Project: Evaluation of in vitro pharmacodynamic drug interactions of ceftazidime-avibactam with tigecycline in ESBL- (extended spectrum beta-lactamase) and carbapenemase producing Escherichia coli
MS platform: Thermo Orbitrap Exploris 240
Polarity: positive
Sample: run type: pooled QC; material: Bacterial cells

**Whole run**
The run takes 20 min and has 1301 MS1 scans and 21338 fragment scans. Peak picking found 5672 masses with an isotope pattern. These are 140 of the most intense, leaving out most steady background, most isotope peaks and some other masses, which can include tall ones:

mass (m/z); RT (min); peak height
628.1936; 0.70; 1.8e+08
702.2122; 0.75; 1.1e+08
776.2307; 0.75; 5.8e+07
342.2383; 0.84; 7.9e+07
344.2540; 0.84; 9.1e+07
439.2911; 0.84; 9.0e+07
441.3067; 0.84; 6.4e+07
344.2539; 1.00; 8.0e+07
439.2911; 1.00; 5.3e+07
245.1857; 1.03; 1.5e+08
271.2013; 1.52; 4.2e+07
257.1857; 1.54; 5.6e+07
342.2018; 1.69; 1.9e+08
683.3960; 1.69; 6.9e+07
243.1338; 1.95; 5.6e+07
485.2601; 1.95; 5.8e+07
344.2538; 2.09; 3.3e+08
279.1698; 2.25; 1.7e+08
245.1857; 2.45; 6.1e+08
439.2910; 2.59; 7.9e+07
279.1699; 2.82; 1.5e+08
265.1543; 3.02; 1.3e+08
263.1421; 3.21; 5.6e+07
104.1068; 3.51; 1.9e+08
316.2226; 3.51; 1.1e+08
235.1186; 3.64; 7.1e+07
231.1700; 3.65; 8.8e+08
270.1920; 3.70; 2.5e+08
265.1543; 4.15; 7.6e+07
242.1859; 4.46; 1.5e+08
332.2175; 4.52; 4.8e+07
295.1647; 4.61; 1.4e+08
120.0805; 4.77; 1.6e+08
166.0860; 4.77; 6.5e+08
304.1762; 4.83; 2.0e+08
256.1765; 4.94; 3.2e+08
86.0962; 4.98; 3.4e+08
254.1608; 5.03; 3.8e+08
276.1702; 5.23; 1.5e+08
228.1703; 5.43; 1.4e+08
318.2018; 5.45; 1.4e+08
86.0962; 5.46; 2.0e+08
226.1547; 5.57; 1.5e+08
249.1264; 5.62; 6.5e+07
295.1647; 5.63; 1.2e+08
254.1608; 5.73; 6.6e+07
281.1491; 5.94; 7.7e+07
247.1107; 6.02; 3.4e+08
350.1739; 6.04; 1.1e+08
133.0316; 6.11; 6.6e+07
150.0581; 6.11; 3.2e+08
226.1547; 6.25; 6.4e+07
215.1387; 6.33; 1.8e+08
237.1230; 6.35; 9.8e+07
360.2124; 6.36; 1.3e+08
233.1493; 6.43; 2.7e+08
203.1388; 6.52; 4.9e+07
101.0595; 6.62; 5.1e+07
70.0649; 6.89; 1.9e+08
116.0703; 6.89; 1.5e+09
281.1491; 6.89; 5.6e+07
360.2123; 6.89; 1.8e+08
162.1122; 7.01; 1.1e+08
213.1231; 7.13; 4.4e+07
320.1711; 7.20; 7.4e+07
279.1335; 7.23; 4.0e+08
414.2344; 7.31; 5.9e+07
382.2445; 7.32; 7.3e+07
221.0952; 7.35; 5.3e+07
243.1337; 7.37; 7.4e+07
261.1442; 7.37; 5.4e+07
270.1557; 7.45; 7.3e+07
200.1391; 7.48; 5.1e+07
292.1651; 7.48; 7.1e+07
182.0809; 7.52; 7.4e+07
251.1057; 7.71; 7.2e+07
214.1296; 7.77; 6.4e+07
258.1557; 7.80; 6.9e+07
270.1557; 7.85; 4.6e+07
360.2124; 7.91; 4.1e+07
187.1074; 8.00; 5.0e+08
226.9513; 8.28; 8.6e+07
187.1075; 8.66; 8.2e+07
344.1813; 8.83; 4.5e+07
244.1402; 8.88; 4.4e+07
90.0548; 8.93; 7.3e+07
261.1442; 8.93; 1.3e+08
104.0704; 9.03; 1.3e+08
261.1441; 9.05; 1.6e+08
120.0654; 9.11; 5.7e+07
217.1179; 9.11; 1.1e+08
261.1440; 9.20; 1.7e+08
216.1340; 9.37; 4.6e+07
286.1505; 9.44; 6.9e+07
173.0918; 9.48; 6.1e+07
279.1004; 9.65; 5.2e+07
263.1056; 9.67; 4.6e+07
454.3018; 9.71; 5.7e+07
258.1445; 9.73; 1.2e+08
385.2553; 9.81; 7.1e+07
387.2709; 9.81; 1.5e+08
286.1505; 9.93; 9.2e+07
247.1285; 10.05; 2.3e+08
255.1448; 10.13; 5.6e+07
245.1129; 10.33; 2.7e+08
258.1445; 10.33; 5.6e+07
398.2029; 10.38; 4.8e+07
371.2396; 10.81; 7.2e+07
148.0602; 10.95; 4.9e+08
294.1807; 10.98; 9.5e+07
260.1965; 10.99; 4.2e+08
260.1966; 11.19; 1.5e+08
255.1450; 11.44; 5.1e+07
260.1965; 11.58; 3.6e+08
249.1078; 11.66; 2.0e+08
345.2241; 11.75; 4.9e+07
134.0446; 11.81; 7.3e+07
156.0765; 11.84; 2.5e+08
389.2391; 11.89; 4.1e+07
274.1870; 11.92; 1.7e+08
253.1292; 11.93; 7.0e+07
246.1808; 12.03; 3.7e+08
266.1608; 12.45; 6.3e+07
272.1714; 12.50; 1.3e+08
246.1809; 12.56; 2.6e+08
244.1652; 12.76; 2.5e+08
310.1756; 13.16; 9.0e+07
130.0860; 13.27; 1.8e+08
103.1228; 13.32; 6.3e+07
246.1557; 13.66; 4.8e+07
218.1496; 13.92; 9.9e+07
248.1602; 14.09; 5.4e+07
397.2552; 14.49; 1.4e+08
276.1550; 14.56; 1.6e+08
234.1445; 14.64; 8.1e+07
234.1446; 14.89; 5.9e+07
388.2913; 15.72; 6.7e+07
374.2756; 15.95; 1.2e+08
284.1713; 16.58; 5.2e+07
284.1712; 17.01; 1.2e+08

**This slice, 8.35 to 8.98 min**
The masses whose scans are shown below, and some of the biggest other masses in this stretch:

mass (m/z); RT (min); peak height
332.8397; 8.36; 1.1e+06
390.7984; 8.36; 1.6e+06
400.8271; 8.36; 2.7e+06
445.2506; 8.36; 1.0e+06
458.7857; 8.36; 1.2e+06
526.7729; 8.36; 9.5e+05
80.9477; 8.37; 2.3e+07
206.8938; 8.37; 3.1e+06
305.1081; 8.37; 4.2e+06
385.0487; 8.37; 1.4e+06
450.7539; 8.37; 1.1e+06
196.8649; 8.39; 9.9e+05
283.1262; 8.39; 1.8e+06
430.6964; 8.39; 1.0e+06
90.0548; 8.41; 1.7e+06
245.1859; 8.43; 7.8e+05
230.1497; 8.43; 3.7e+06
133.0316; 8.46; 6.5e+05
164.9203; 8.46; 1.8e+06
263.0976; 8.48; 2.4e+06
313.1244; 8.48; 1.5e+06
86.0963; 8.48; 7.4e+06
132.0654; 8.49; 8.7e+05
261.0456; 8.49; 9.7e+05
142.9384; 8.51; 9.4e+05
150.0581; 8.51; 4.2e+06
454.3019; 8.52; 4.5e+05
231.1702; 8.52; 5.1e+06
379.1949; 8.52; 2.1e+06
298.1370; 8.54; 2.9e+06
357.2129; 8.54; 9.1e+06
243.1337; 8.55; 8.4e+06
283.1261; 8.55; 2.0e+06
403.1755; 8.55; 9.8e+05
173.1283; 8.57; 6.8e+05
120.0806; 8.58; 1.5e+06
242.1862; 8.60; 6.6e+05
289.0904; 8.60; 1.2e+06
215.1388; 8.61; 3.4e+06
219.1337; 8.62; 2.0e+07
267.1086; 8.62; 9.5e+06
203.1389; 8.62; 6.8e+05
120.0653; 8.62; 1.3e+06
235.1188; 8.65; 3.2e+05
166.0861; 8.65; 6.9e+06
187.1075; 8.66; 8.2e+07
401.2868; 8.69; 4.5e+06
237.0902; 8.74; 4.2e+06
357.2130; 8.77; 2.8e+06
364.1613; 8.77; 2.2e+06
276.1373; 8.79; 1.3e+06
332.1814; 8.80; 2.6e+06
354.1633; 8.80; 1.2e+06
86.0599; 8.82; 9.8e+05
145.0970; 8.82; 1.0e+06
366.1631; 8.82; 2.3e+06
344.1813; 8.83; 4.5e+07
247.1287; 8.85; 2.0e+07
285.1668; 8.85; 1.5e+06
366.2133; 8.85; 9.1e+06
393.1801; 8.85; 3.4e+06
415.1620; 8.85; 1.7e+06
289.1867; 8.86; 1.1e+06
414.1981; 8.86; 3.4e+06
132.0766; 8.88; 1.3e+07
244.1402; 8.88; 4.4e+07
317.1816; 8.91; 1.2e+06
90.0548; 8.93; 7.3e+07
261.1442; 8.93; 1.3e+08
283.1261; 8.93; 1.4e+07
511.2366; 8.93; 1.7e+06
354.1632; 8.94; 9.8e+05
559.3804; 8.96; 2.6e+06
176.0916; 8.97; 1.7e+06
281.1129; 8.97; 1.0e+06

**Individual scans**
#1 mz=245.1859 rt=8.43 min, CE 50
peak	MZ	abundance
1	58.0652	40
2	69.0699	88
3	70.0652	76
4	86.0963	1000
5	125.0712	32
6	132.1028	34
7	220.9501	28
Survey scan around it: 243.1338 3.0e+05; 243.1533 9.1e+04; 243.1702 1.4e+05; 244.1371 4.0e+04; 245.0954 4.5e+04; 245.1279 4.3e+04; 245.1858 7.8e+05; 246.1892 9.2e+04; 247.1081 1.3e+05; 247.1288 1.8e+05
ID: [M+H]+ of C12H24N2O3; a weak lead is H-Leu-Ile-OH, CCC(C)C(NC(=O)C(N)CC(C)C)C(=O)O or something close to it. Likely class: Carboxylic acids and derivatives.
Peaks:
  86.0963 = C5H12N+ loss of C7H13NO3
  70.0652 = C4H8N+ loss of C8H17NO3
  69.0699 = C5H9+ loss of C7H16N2O3

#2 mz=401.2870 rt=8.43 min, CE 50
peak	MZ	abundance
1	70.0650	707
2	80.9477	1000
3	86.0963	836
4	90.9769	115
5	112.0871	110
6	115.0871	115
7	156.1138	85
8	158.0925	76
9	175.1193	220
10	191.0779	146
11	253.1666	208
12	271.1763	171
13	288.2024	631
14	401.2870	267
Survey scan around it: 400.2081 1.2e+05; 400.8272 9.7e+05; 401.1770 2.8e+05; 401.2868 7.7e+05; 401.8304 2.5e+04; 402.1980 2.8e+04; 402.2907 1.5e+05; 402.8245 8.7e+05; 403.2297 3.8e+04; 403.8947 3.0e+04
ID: The ion is C18H37N6O4+. Likely class: Polypeptides. The spectrum may be mixed.
Peaks:
  401.2870 = C18H37N6O4+ precursor
  288.2024 = C12H26N5O3+ loss of C6H11NO
  271.1763 = C12H23N4O3+ loss of C6H14N2O
  253.1666 = C14H23NO3+•
  191.0779 = C5H11N4O4+
  175.1193 = C6H15N4O2+
  158.0925 = C6H12N3O2+
  156.1138 = C7H14N3O+
  115.0871 = C5H11N2O+
  112.0871 = C5H10N3+
  86.0963 = C5H12N+
  70.0650 = C4H8N+

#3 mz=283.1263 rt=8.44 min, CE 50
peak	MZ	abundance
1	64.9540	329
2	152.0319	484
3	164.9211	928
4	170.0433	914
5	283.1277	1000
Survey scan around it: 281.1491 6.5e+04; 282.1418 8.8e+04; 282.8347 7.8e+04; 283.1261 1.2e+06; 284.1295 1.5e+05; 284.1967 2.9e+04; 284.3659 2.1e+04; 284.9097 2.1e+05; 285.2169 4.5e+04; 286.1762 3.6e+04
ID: The ion is C11H20N2NaO5+. This scan alone may not settle the call.

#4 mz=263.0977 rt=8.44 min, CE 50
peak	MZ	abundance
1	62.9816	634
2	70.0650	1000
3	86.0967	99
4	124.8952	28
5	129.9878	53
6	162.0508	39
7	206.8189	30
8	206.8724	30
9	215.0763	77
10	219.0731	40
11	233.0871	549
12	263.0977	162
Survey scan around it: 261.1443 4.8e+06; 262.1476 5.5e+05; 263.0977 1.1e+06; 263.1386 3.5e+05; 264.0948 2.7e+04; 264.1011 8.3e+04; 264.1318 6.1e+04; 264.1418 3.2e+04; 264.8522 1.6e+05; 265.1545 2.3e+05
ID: Precursor loses CH2O to 233.0871. Low-mass fragments fit 70.0650 C4H8N+. Often a marker: 70.0650 (proline immonium); isomers are possible.

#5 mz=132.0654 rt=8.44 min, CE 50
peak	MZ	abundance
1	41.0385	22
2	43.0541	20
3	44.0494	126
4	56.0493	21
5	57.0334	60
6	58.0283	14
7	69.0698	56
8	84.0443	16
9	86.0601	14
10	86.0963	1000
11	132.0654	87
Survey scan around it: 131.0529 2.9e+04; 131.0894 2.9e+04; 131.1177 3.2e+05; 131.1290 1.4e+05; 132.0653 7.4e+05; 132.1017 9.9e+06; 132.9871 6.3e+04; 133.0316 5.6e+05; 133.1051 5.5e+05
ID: The ion is C5H10NO3+. Some main peaks are unassigned, so the spectrum may be mixed. The spectrum may be mixed.

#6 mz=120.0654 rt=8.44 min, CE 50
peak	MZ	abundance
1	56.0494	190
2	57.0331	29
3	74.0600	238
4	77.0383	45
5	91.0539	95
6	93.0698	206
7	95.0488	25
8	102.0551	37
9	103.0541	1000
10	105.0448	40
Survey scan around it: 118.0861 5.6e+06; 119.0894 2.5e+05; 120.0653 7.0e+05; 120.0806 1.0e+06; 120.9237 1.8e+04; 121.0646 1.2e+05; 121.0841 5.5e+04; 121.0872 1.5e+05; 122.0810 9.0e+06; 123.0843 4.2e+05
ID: The ion is C4H10NO3+. The spectrum may be mixed.

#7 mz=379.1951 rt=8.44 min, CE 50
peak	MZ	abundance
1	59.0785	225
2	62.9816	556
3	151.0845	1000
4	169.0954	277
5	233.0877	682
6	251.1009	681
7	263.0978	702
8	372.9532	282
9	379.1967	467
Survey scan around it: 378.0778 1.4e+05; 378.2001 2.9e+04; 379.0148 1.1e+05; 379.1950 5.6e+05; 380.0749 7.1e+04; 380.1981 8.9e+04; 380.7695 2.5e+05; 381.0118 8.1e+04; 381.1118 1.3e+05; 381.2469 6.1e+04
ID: C16H28N4NaO5+; most likely C16H28N4O5 as [M+Na]+. No structure assigned. This scan alone may not settle the call.
Structure candidates for C16H28N4O5 [M+Na]+, most likely first:
  PyroGlu-Val-Lys, CC(C)C(NC(=O)C1CCC(=O)N1)C(=O)NC(CCCCN)C(=O)O 19%
  CC(C)C1NC(=O)C(CCC(=O)NC(CCCCN)C(=O)O)NC1=O (in silico) 3%
  other 78%
Peaks:
  379.1967 = C16H28N4NaO5+ precursor
  251.1009 = C10H16N2NaO4+ loss of C6H12N2O
  233.0877 = C7H13N4O5+ loss of C9H15Na
  169.0954 = C6H14N2NaO2+
  151.0845 = C6H12N2NaO+

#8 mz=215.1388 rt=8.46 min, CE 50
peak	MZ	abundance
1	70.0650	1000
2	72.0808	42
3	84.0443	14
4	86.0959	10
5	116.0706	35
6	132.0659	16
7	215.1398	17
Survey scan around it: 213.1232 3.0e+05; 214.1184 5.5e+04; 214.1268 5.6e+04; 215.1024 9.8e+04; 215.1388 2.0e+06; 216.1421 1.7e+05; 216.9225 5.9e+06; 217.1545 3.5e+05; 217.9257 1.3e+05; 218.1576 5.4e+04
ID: Likely H-Pro-Val-OH, CC(C)C(NC(=O)C1CCCN1)C(=O)O or a close isomer (C10H18N2O3, [M+H]+). Likely class: Carboxylic acids and derivatives.
Peaks:
  215.1398 = C10H19N2O3+ precursor
  72.0808 = C4H10N+ loss of C6H9NO3
  70.0650 = C4H8N+ loss of C6H11NO3

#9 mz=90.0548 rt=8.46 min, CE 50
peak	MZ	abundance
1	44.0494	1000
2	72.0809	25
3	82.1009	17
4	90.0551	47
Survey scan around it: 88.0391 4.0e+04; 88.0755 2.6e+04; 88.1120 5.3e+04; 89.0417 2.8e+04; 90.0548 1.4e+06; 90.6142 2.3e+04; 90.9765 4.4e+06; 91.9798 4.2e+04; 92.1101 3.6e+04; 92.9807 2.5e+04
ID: [M+H]+ of C3H7NO2; best candidate, uncertain: Alanine, CC(N)C(=O)O. Likely class: Carboxylic acids and derivatives.
Structure candidates for C3H7NO2 [M+H]+, most likely first:
  Alanine, CC(N)C(=O)O 51%
  Sarcosine, CNCC(=O)O 13%
  other 36%
Peaks:
  90.0551 = C3H8NO2+ precursor
  44.0494 = C2H6N+ loss of CH2O2

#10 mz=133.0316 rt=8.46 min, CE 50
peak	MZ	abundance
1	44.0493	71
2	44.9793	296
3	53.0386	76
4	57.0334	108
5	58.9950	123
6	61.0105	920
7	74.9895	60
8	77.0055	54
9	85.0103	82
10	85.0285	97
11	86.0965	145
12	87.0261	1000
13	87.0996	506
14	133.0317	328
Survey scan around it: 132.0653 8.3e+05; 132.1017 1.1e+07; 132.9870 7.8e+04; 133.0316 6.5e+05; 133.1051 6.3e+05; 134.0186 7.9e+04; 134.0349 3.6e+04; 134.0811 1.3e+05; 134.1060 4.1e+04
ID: Precursor loses CH2O2 to 87.0261. Low-mass fragments fit 85.0285 C4H5O2+, 57.0334 C3H5O+, 53.0386 C4H5+. The spectrum may be mixed.

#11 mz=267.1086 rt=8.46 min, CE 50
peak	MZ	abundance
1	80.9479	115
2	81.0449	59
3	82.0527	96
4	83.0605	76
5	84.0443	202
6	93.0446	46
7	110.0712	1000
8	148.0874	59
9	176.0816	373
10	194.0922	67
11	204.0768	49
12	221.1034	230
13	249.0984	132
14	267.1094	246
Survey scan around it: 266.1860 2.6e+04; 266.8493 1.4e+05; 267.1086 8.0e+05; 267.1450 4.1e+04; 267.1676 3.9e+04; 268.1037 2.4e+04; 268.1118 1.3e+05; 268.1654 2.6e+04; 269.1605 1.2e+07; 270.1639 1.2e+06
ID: [M+H]+ of C11H14N4O4; a weak lead is O=C1CCC(C(=O)NC(Cc2cnc[nH]2)C(=O)O)N1 or something close to it. Likely class: Carboxylic acids and derivatives.
Structure candidates for C11H14N4O4 [M+H]+, most likely first:
  O=C1CCC(C(=O)NC(Cc2cnc[nH]2)C(=O)O)N1 36%
  other 64%
Peaks:
  267.1094 = C11H15N4O4+ precursor
  249.0984 = C11H13N4O3+ loss of H2O
  221.1034 = C10H13N4O2+ loss of CH2O2
  204.0768 = C10H10N3O2+ loss of CH5NO2
  194.0922 = C9H12N3O2+ loss of C2H3NO2
  176.0816 = C9H10N3O+ loss of C2H5NO3
  148.0874 = C8H10N3+ loss of C3H5NO4
  110.0712 = C5H8N3+ loss of C6H7NO4
  93.0446 = C5H5N2+ loss of C6H10N2O4
  84.0443 = C4H6NO+ loss of C7H9N3O3
  83.0605 = C4H7N2+ loss of C7H8N2O4
  81.0449 = C4H5N2+ loss of C7H10N2O4

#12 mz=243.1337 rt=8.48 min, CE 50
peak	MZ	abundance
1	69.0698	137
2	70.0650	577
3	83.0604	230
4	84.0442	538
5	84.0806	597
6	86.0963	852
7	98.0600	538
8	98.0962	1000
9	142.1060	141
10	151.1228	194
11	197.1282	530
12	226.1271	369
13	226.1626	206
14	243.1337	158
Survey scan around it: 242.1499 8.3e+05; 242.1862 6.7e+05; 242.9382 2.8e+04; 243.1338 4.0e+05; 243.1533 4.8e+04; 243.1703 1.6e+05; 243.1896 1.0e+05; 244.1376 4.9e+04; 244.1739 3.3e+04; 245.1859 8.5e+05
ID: C11H19N2O4+; most likely C11H18N2O4 as [M+H]+. No structure assigned.
Peaks:
  243.1337 = C11H19N2O4+ precursor
  197.1282 = C10H17N2O2+ loss of CH2O2
  151.1228 = C9H15N2+ loss of C2H4O4
  98.0962 = C6H12N+ loss of C5H7NO4
  98.0600 = C5H8NO+ loss of C6H11NO3
  86.0963 = C5H12N+ loss of C6H7NO4
  84.0806 = C5H10N+ loss of C6H9NO4
  84.0442 = C4H6NO+ loss of C7H13NO3
  83.0604 = C4H7N2+ loss of C7H12O4
  70.0650 = C4H8N+ loss of C7H11NO4
  69.0698 = C5H9+ loss of C6H10N2O4

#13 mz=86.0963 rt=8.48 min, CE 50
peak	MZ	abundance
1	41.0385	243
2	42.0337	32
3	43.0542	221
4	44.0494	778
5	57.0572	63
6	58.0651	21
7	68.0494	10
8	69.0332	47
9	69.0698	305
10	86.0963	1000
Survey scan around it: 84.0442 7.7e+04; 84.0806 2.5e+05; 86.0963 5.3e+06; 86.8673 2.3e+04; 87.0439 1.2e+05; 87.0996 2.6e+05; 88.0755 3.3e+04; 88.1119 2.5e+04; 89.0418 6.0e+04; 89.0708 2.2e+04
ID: The ion is C5H12N+. Possibly formed in the source.
Peaks:
  86.0963 = C5H12N+ precursor
  69.0698 = C5H9+ loss of NH3
  44.0494 = C2H6N+ loss of C3H6
  43.0542 = C3H7+ loss of C2H5N
  42.0337 = C2H4N+ loss of C3H8
  41.0385 = C3H5+ loss of C2H7N

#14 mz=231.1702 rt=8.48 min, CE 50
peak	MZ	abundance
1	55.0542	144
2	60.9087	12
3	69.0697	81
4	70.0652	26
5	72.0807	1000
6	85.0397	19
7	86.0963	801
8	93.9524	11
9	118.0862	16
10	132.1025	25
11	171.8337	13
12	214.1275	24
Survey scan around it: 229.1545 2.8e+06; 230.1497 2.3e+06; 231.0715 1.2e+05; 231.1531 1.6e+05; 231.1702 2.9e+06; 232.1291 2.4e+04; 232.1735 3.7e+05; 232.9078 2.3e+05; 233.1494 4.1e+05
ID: Putatively ValylIsoleucine (C11H22N2O3, [M+H]+): CCC(C)C(NC(=O)C(N)C(C)C)C(=O)O Isomers are not excluded. Compound class: Carboxylic acids and derivatives.
Peaks:
  132.1025 = C6H14NO2+ loss of C5H9NO
  86.0963 = C5H12N+ loss of C6H11NO3
  72.0807 = C4H10N+ loss of C7H13NO3
  70.0652 = C4H8N+ loss of C7H15NO3
  55.0542 = C4H7+ loss of C7H16N2O3

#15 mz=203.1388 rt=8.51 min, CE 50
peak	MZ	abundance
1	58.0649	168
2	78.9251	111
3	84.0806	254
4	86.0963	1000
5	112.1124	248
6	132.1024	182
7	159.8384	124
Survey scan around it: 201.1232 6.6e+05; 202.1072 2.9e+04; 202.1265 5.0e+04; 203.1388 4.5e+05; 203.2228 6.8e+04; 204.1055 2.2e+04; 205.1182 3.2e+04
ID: C9H19N2O3+; most likely C9H18N2O3 as [M+H]+. No structure assigned. Likely class: Carboxylic acids and derivatives.
Structure candidates for C9H18N2O3 [M+H]+, most likely first:
  Ala-Leu, CC(C)CC(NC(=O)C(C)N)C(=O)O 25%
  Ala-Ile, CCC(C)C(NC(=O)C(C)N)C(=O)O 10%
  other 65%
Peaks:
  132.1024 = C6H14NO2+ loss of C3H5NO
  112.1124 = C7H14N+ loss of C2H5NO3
  86.0963 = C5H12N+ loss of C4H7NO3
  84.0806 = C5H10N+ loss of C4H9NO3
  58.0649 = C3H8N+ loss of C6H11NO3

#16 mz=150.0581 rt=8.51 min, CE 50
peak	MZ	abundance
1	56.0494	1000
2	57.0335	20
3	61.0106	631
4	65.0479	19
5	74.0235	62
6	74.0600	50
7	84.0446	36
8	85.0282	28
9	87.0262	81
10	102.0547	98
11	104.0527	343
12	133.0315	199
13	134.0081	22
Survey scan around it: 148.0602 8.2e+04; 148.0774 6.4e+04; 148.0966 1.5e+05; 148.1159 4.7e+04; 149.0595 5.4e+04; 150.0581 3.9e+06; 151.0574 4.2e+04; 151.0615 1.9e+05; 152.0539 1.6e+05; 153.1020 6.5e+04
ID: Putatively Methionine (C5H11NO2S, [M+H]+): CSCCC(N)C(=O)O. Belongs to Organic acids and derivatives / Carboxylic acids and derivatives.
Peaks:
  133.0315 = C5H9O2S+ loss of NH3
  104.0527 = C4H10NS+ loss of CH2O2
  102.0547 = C4H8NO2+ loss of CH4S
  87.0262 = C4H7S+ loss of CH5NO2
  85.0282 = C4H5O2+
  84.0446 = C4H6NO+
  74.0600 = C3H8NO+ loss of C2H4OS
  74.0235 = C2H4NO2+ loss of C3H8S
  61.0106 = C2H5S+ loss of C3H7NO2
  57.0335 = C3H5O+ loss of C2H7NOS
  56.0494 = C3H6N+ loss of C2H6O2S

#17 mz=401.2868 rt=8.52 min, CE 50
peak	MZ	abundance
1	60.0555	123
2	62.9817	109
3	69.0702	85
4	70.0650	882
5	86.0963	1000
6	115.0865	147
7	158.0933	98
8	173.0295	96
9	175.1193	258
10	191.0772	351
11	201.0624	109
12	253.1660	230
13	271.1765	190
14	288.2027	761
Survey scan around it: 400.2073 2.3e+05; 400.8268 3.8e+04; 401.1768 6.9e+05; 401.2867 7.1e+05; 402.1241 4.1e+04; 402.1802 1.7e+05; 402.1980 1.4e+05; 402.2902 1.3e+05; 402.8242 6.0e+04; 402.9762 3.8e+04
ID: isoleucylleucylarginine, CCC(C)C(N)C(=O)NC(CC(C)C)C(=O)NC(CCCN=C(N)N)C(=O)O or a close isomer (C18H36N6O4, [M+H]+). Likely class: Polypeptides.
Peaks:
  288.2027 = C12H26N5O3+ loss of C6H11NO
  271.1765 = C12H23N4O3+ loss of C6H14N2O
  253.1660 = C12H21N4O2+ loss of C6H16N2O2
  201.0624 = C6H9N4O4+
  191.0772 = C5H11N4O4+
  175.1193 = C6H15N4O2+
  173.0295 = C4H5N4O4+
  115.0865 = C5H11N2O+
  86.0963 = C5H12N+
  70.0650 = C4H8N+
  69.0702 = C5H9+

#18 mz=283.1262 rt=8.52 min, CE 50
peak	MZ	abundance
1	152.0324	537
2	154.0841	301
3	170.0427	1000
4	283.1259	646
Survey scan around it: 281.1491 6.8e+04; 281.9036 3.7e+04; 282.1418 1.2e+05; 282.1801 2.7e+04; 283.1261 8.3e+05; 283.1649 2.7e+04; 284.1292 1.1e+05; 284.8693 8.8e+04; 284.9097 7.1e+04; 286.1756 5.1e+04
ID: C11H20N2NaO5+; most likely C11H20N2O5 as [M+Na]+. No structure assigned. Likely class: Carboxylic acids and derivatives.
Peaks:
  283.1259 = C11H20N2NaO5+ precursor
  170.0427 = C5H9NNaO4+ loss of C6H11NO
  154.0841 = C6H13NNaO2+ loss of C5H7NO3
  152.0324 = C5H7NNaO3+ loss of C6H13NO2

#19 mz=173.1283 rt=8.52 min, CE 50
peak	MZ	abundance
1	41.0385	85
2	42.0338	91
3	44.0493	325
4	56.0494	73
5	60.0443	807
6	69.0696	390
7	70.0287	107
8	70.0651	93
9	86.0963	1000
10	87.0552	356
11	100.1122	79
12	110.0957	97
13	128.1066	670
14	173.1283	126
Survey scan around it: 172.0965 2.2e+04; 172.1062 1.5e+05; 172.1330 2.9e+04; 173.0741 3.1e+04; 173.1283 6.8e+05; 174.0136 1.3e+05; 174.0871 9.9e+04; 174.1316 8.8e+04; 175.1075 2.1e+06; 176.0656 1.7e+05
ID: The ion is C8H17N2O2+.
Peaks:
  173.1283 = C8H17N2O2+ precursor
  128.1066 = C7H14NO+ loss of CH3NO
  110.0957 = C7H12N+ loss of CH5NO2
  100.1122 = C6H14N+ loss of C2H3NO2
  87.0552 = C3H7N2O+ loss of C5H10O
  86.0963 = C5H12N+ loss of C3H5NO2
  70.0651 = C4H8N+ loss of C4H9NO2
  70.0287 = C3H4NO+ loss of C5H13NO
  69.0696 = C5H9+ loss of C3H8N2O2
  60.0443 = C2H6NO+ loss of C6H11NO
  56.0494 = C3H6N+ loss of C5H11NO2
  44.0493 = C2H6N+ loss of C6H11NO2
  42.0338 = C2H4N+ loss of C6H13NO2
  41.0385 = C3H5+ loss of C5H12N2O2

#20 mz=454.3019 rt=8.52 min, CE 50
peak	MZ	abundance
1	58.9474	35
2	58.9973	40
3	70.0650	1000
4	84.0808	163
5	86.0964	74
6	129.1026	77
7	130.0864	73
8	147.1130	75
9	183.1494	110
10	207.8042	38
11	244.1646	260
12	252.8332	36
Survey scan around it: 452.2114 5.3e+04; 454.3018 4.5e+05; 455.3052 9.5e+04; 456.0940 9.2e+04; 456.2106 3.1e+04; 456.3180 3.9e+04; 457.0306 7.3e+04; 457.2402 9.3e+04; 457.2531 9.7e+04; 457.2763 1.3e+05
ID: C22H40N5O5+; most likely C22H39N5O5 as [M+H]+. No structure assigned. Likely class: Polypeptides.
Structure candidates for C22H39N5O5 [M+H]+, most likely first:
  CCC(C)C(N)C(=O)N1CCCC1C(=O)N1CCCC1C(=O)NC(CCCCN)C(=O)O (in silico) 20%
  other 80%
Peaks:
  244.1646 = C11H22N3O3+
  183.1494 = C10H19N2O+
  147.1130 = C6H15N2O2+
  130.0864 = C6H12NO2+
  129.1026 = C6H13N2O+
  86.0964 = C5H12N+
  84.0808 = C5H10N+
  70.0650 = C4H8N+

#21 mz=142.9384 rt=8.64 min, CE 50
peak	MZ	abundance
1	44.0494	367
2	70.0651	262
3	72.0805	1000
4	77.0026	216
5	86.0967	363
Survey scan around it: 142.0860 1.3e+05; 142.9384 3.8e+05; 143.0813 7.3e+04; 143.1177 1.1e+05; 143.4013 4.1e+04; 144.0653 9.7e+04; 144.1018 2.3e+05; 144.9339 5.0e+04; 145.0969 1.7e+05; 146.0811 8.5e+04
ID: Not annotated.

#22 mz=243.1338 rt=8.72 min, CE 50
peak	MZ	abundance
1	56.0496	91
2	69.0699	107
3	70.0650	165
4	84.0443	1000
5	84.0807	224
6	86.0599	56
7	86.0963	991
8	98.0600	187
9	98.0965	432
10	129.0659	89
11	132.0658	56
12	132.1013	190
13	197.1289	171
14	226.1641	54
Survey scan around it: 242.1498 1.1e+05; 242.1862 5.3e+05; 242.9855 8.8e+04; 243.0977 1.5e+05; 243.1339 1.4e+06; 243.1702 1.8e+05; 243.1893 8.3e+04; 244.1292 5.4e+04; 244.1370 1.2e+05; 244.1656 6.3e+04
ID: The ion is C11H19N2O4+. Likely class: Carboxylic acids and derivatives.
Peaks:
  197.1289 = C10H17N2O2+ loss of CH2O2
  132.1013 = C6H14NO2+ loss of C5H5NO2
  132.0658 = C5H10NO3+ loss of C6H9NO
  129.0659 = C5H9N2O2+ loss of C6H10O2
  98.0965 = C6H12N+ loss of C5H7NO4
  98.0600 = C5H8NO+ loss of C6H11NO3
  86.0963 = C5H12N+ loss of C6H7NO4
  86.0599 = C4H8NO+ loss of C7H11NO3
  84.0807 = C5H10N+ loss of C6H9NO4
  84.0443 = C4H6NO+ loss of C7H13NO3
  70.0650 = C4H8N+ loss of C7H11NO4
  69.0699 = C5H9+ loss of C6H10N2O4
  56.0496 = C3H6N+ loss of C8H13NO4

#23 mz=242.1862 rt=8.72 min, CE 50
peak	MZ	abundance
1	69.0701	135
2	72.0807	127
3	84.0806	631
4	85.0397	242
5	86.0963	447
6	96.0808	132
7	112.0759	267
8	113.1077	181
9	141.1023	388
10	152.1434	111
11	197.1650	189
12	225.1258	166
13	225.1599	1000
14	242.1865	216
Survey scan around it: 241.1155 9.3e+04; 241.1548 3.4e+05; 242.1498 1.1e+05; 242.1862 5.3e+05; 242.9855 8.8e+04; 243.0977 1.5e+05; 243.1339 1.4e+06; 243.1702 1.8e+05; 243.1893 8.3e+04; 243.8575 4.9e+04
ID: C12H24N3O2+; most likely C12H23N3O2 as [M+H]+. No structure assigned.
Structure candidates for C12H23N3O2 [M+H]+, most likely first:
  3-(4-aminobutyl)-6-(2-methylpropyl)piperazine-2,5-dione, CC(C)CC1NC(=O)C(CCCCN)NC1=O 34%
  3-(4-aminobutyl)-6-[(2S)-butan-2-yl]piperazine-2,5-dione, CCC(C)C1NC(=O)C(CCCCN)NC1=O (in silico) 12%
  other 54%
Peaks:
  242.1865 = C12H24N3O2+ precursor
  225.1599 = C12H21N2O2+ loss of NH3
  197.1650 = C11H21N2O+ loss of CH3NO
  152.1434 = C10H18N+ loss of C2H6N2O2
  141.1023 = C7H13N2O+ loss of C5H11NO
  113.1077 = C6H13N2+ loss of C6H11NO2
  112.0759 = C6H10NO+ loss of C6H14N2O
  96.0808 = C6H10N+ loss of C6H14N2O2
  86.0963 = C5H12N+ loss of C7H12N2O2
  85.0397 = C3H5N2O+ loss of C9H19NO
  84.0806 = C5H10N+ loss of C7H14N2O2
  72.0807 = C4H10N+ loss of C8H14N2O2
  69.0701 = C5H9+ loss of C7H15N3O2

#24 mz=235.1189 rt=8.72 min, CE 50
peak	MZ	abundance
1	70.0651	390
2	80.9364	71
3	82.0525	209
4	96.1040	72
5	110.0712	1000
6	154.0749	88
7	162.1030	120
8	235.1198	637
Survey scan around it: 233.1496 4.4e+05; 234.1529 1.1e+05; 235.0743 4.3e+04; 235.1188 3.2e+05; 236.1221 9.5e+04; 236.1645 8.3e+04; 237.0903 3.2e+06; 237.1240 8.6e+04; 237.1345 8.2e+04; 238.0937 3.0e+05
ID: [M+H]+ of Cyclo(his-pro) (C11H14N4O2); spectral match. O=C1NC(Cc2cnc[nH]2)C(=O)N2CCCC12. Class: Organic acids and derivatives / Carboxylic acids and derivatives.
Peaks:
  235.1198 = C11H15N4O2+ precursor
  162.1030 = C9H12N3+ loss of C2H3NO2
  110.0712 = C5H8N3+ histidine immonium
  70.0651 = C4H8N+ pyrrolinium (proline/pyrrolidine immonium)

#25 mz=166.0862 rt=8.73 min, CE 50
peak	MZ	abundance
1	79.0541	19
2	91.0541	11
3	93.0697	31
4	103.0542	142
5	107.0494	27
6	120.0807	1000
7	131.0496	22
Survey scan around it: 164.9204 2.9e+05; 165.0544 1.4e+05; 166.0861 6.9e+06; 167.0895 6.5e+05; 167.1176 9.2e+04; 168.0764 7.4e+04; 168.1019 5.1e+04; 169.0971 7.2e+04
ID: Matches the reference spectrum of Phenylalanine. Formula C9H11NO2, ion [M+H]+, structure NC(Cc1ccccc1)C(=O)O. (Organic acids and derivatives / Carboxylic acids and derivatives).
Peaks:
  131.0496 = C9H7O+ loss of H2O + NH3
  120.0807 = C8H10N+ loss of CH2O2
  107.0494 = C7H7O+ loss of C2H5NO
  103.0542 = C8H7+ loss of CH5NO2
  93.0697 = C7H9+ loss of C2H3NO2
  91.0541 = C7H7+ loss of C2H5NO2
  79.0541 = C6H7+ loss of C3H5NO2

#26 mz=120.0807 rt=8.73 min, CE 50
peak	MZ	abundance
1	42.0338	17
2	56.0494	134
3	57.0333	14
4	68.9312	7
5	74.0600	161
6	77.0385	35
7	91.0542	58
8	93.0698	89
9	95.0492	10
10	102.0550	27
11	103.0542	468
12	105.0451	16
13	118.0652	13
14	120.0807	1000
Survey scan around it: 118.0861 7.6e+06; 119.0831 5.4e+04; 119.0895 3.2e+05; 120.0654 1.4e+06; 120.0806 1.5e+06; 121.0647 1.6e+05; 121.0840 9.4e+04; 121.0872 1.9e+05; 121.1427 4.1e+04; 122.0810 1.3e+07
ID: The ion is C8H10N+. Possibly formed in the source.
Peaks:
  120.0807 = C8H10N+ precursor
  103.0542 = C8H7+ loss of NH3
  93.0698 = C7H9+ loss of HCN
  91.0542 = C7H7+ loss of CH3N
  77.0385 = C6H5+ loss of C2H5N
  56.0494 = C3H6N+ loss of C5H4

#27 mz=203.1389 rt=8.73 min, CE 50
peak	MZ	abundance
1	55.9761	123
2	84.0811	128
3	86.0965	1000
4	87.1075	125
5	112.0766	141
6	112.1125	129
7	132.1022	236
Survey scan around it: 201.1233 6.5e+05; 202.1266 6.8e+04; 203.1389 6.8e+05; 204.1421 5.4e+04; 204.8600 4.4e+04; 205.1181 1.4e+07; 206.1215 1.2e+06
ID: C9H19N2O3+; most likely C9H18N2O3 as [M+H]+. No structure assigned. Likely class: Carboxylic acids and derivatives.
Structure candidates for C9H18N2O3 [M+H]+, most likely first:
  Ala-Leu, CC(C)CC(NC(=O)C(C)N)C(=O)O 26%
  Ala-Ile, CCC(C)C(NC(=O)C(C)N)C(=O)O 10%
  other 64%
Peaks:
  132.1022 = C6H14NO2+ loss of C3H5NO
  112.1125 = C7H14N+ loss of C2H5NO3
  86.0965 = C5H12N+ loss of C4H7NO3
  84.0811 = C5H10N+ loss of C4H9NO3

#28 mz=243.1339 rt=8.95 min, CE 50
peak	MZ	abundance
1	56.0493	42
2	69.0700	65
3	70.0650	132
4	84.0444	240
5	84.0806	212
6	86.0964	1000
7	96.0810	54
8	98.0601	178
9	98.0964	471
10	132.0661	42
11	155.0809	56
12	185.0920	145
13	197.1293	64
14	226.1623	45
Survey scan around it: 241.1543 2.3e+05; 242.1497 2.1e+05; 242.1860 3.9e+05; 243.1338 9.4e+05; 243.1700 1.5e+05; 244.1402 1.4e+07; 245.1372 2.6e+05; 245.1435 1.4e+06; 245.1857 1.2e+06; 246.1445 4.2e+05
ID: Low-mass fragments fit 155.0809 C7H11N2O2+, 98.0964 C6H12N+, 98.0601 C5H8NO+, 96.0810 C6H10N+, 86.0964 C5H12N+, 84.0806 C5H10N+, 84.0444 C4H6NO+, 70.0650 C4H8N+, 69.0700 C5H9+. Often a marker: 86.0964 (leucine or isoleucine immonium), 84.0806 (lysine or pipecolate immonium), 84.0444 (glutamate or glutamine fragment); isomers are possible.

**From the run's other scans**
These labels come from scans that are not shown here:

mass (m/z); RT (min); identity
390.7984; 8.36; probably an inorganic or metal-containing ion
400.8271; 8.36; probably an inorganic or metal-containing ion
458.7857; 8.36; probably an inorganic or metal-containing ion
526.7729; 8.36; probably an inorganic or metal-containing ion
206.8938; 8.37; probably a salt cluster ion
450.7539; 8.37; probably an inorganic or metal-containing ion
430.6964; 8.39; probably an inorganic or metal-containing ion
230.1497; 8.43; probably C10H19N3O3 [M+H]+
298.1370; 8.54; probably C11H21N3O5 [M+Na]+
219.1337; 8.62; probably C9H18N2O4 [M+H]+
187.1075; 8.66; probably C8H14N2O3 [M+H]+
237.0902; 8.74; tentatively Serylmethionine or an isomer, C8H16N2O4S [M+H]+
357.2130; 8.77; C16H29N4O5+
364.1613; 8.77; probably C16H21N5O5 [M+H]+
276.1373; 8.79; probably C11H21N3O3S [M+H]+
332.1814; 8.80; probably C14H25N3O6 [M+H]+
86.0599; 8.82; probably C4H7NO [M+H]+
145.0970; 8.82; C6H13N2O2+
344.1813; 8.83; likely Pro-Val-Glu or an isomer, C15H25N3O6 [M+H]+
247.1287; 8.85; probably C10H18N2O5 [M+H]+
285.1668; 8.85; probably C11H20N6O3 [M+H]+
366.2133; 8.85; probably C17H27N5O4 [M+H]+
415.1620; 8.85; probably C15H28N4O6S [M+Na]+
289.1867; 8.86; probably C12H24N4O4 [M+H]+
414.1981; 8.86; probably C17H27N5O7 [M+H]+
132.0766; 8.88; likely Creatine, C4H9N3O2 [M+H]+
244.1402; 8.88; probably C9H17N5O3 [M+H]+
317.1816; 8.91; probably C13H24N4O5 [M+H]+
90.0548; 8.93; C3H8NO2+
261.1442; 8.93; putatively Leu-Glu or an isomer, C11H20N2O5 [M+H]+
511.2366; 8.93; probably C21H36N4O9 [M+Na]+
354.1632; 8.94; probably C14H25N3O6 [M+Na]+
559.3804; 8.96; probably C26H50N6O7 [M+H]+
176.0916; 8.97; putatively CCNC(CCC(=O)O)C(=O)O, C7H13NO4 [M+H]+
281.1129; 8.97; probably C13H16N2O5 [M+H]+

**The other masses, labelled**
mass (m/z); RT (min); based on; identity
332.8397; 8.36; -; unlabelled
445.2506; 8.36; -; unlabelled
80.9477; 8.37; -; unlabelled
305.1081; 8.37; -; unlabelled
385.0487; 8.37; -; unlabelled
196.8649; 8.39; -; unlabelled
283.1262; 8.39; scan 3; probably C11H20N2NaO5+
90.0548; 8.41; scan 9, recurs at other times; tentatively Alanine, C3H7NO2 [M+H]+ (perhaps background, or a peak's tail)
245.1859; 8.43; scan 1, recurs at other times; tentatively H-Leu-Ile-OH or an isomer, C12H24N2O3 [M+H]+ (perhaps background, or a peak's tail)
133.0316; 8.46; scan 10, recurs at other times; unlabelled (perhaps background, or a peak's tail)
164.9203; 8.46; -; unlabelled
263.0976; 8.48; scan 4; unlabelled
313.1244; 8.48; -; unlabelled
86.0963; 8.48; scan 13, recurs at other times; C5H12N+ (perhaps background, or a peak's tail)
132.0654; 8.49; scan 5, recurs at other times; probably C5H10NO3+ (the spectrum may be mixed) (perhaps background, or a peak's tail)
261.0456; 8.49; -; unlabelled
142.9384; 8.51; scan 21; unlabelled
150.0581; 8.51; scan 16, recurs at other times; putatively Methionine, C5H11NO2S [M+H]+ (perhaps background, or a peak's tail)
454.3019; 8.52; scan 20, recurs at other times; probably C22H39N5O5 [M+H]+ (perhaps background, or a peak's tail)
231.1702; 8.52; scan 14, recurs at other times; putatively ValylIsoleucine or an isomer, C11H22N2O3 [M+H]+ (perhaps background, or a peak's tail)
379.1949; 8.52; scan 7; probably C16H28N4O5 [M+Na]+
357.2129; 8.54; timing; probably [M+H]+ of the molecule that gives 379.1949 (C16H28N4O5)
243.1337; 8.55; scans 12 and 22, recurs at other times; probably C11H18N2O4 [M+H]+ (perhaps background, or a peak's tail)
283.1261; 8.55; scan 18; probably C11H20N2O5 [M+Na]+
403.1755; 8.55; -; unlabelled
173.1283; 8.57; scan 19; C8H17N2O2+
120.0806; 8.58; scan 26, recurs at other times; C8H10N+ (perhaps background, or a peak's tail)
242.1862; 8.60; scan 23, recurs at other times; probably C12H23N3O2 [M+H]+ (perhaps background, or a peak's tail)
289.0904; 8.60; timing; probably [M+Na]+ of the molecule that gives 267.1086 (tentatively O=C1CCC(C(=O)NC(Cc2cnc[nH]2)C(=O)O)N1 or an isomer)
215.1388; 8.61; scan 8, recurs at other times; likely H-Pro-Val-OH or an isomer, C10H18N2O3 [M+H]+ (perhaps background, or a peak's tail)
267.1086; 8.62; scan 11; tentatively O=C1CCC(C(=O)NC(Cc2cnc[nH]2)C(=O)O)N1 or an isomer, C11H14N4O4 [M+H]+
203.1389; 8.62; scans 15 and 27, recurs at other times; probably C9H18N2O3 [M+H]+ (perhaps background, or a peak's tail)
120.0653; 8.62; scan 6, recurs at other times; probably C4H10NO3+ (the spectrum may be mixed) (perhaps background, or a peak's tail)
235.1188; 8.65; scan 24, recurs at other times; putatively Cyclo(his-pro), C11H14N4O2 [M+H]+ (perhaps background, or a peak's tail)
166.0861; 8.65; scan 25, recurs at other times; putatively Phenylalanine, C9H11NO2 [M+H]+ (perhaps background, or a peak's tail)
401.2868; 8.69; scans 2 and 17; isoleucylleucylarginine or an isomer, C18H36N6O4 [M+H]+
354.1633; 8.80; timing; probably [M+Na]+ of the molecule that gives 332.1814 (C14H25N3O6)
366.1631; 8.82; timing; probably [M+Na]+ of the molecule that gives 344.1813 (likely Pro-Val-Glu or an isomer)
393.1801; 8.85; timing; probably [M+H]+ of the molecule that gives 415.1620 (C15H28N4O6S)
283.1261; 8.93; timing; probably [M+Na]+ of the molecule that gives 261.1442 (putatively Leu-Glu or an isomer)

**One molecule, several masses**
- At 8.52 min, 2 masses probably come from one molecule, C16H28N4O5: 379.1949 [M+Na]+ and 357.2129 [M+H]+.
- At 8.62 min, 2 masses probably come from one molecule, tentatively O=C1CCC(C(=O)NC(Cc2cnc[nH]2)C(=O)O)N1 or an isomer (C11H14N4O4): 267.1086 [M+H]+ and 289.0904 [M+Na]+.
- At 8.80 min, 2 masses probably come from one molecule, C14H25N3O6: 332.1814 [M+H]+ and 354.1633 [M+Na]+.
- At 8.83 min, 2 masses probably come from one molecule, likely Pro-Val-Glu or an isomer (C15H25N3O6): 344.1813 [M+H]+ and 366.1631 [M+Na]+.
- At 8.85 min, 2 masses probably come from one molecule, C15H28N4O6S: 415.1620 [M+Na]+ and 393.1801 [M+H]+.
- At 8.93 min, 2 masses probably come from one molecule, putatively Leu-Glu or an isomer (C11H20N2O5): 261.1442 [M+H]+ and 283.1261 [M+Na]+.